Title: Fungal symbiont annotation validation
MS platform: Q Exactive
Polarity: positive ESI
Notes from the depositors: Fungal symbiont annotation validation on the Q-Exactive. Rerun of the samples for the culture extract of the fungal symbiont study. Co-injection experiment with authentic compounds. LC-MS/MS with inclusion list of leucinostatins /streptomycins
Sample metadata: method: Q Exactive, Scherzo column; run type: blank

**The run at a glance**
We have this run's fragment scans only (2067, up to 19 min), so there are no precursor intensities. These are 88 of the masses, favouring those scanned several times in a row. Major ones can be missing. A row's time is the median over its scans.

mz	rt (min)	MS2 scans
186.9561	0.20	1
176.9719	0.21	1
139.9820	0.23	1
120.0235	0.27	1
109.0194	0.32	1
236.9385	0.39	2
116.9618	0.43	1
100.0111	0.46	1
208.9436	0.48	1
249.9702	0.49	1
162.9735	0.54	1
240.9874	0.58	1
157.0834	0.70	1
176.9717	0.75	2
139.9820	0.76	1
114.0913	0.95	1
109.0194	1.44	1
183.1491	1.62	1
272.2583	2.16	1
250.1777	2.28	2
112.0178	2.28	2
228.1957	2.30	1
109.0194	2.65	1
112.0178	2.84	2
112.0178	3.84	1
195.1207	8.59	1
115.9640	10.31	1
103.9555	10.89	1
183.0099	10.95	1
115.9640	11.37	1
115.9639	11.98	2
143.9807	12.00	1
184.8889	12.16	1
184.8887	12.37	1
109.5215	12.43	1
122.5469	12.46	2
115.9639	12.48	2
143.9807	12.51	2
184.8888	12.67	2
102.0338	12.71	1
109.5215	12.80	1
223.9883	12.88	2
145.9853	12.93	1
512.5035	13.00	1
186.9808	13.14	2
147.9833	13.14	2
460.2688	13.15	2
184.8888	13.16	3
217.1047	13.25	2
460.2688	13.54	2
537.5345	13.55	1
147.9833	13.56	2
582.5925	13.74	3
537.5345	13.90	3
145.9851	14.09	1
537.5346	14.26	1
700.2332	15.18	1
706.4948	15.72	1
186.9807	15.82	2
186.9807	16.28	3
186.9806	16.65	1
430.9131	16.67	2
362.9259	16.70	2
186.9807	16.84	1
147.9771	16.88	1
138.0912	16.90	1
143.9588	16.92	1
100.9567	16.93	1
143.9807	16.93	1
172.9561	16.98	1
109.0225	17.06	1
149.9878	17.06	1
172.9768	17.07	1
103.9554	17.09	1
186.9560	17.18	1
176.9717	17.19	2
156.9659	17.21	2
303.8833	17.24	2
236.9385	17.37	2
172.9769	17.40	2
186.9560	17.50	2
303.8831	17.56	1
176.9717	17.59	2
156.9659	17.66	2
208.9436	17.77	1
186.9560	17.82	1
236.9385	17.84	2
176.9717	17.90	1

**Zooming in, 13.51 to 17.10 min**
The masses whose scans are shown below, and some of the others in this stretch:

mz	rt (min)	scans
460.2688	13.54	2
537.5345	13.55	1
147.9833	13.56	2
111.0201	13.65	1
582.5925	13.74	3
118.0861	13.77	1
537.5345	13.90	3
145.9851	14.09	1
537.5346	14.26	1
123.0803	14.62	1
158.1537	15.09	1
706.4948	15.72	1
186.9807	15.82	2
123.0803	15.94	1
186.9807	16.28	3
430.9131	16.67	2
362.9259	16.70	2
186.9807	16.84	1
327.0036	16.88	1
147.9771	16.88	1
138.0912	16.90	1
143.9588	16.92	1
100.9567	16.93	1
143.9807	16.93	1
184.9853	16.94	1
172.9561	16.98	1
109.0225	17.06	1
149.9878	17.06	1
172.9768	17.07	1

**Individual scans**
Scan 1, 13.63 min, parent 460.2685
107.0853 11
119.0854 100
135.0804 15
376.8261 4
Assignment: Ranked ion formulas (unconfirmed): C26H38NO6+, score 0.23.

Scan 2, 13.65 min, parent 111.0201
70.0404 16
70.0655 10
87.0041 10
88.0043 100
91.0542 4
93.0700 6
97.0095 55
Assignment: Not annotated.

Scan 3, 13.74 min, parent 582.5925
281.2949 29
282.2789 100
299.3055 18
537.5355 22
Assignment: Tentative composition C36H76N3O2+. Confidence 0.51.
Assigned peaks:
m/z 281.2949 C18H37N2+
m/z 282.2789 C18H36NO+
m/z 299.3055 C18H39N2O+
m/z 537.5355 C34H69N2O2+ loss of C2H7N
Possible structures for C36H72N2O2 [M+NH4]+ (probability):
0.43 N-[2-(hexadecanoylamino)ethyl]octadecanamide, CCCCCCCCCCCCCCCCCC(=O)NCCNC(=O)CCCCCCCCCCCCCCC
0.57 not listed

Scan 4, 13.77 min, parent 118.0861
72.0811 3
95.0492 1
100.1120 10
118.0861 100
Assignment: Composition C5H12NO2+; not identified further.

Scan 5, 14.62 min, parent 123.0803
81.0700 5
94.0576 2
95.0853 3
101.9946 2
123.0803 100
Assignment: Likely formula C8H10O ([M+H]+, ion C8H11O+). Confidence 0.78.
Assigned peaks:
m/z 81.0700 C6H9+ loss of C2H2O
m/z 95.0853 C7H11+ loss of CO
m/z 123.0803 precursor

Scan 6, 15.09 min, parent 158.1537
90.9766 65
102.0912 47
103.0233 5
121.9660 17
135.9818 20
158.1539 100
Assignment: Likely formula C9H19NO ([M+H]+, ion C9H20NO+).

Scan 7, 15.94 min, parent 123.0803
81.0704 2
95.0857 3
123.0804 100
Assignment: Likely formula C8H10O ([M+H]+, ion C8H11O+). Confidence 0.88.
Assigned peaks:
m/z 81.0704 C6H9+ loss of C2H2O
m/z 95.0857 C7H11+ loss of CO
m/z 123.0804 precursor
Possible structures for C8H10O [M+H]+ (probability):
0.17 2,6-Xylenol, Cc1cccc(C)c1O
0.08 2,3-dimethylphenol, Cc1cccc(O)c1C
0.06 3,4-Xylenol, Cc1ccc(O)cc1C
0.05 2-Phenylethanol, OCCc1ccccc1
0.05 2,4-dimethylphenol, Cc1ccc(O)c(C)c1
0.59 not listed

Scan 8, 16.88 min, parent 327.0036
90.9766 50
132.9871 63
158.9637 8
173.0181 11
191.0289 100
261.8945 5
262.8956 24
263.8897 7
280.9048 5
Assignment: Reads as inorganic or metal-containing ion. Confidence 0.65.

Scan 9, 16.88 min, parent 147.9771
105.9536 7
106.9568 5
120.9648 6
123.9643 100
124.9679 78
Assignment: Reads as inorganic or metal-containing ion. Confidence 0.80.

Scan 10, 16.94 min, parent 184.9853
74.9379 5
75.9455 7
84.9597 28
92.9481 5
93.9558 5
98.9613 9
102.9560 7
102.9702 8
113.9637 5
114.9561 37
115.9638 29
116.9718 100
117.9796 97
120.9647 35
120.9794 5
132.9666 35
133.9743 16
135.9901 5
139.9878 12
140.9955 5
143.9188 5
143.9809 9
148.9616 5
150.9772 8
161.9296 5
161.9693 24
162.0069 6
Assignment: Reads as inorganic or metal-containing ion. Confidence 0.80.

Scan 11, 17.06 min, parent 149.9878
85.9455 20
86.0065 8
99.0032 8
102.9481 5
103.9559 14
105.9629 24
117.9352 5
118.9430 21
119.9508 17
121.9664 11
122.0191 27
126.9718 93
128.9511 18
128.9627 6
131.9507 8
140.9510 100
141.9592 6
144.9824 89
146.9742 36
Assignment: Reads as inorganic or metal-containing ion. Confidence 0.80.

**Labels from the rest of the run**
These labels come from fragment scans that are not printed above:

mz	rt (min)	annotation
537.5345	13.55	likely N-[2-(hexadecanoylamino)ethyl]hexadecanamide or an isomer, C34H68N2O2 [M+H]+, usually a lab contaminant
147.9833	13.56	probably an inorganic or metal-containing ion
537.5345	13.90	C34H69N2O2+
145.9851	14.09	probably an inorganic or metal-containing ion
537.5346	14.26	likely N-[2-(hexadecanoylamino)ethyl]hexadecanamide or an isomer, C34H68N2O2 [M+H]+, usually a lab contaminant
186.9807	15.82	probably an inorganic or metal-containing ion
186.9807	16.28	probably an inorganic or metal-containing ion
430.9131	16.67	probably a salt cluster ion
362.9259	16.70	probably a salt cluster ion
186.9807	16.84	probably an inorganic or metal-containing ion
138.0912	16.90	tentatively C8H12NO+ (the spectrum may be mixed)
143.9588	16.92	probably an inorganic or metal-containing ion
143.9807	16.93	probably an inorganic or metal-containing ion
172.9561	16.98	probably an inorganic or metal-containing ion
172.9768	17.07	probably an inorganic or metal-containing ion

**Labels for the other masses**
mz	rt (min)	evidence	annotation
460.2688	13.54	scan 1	unlabelled
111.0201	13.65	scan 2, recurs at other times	unlabelled (perhaps background, or a peak's tail)
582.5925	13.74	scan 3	tentatively C36H76N3O2+
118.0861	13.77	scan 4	probably C5H12NO2+
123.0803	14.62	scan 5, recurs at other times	probably C8H10O [M+H]+ (perhaps background, or a peak's tail)
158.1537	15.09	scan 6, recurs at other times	probably C9H19NO [M+H]+ (perhaps background, or a peak's tail)
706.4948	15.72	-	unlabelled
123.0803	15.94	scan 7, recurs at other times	probably C8H10O [M+H]+ (perhaps background, or a peak's tail)
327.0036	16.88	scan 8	probably an inorganic or metal-containing ion
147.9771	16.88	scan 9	probably an inorganic or metal-containing ion
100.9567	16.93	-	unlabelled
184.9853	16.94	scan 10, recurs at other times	probably an inorganic or metal-containing ion (perhaps background, or a peak's tail)
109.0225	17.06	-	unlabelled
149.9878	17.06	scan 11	probably an inorganic or metal-containing ion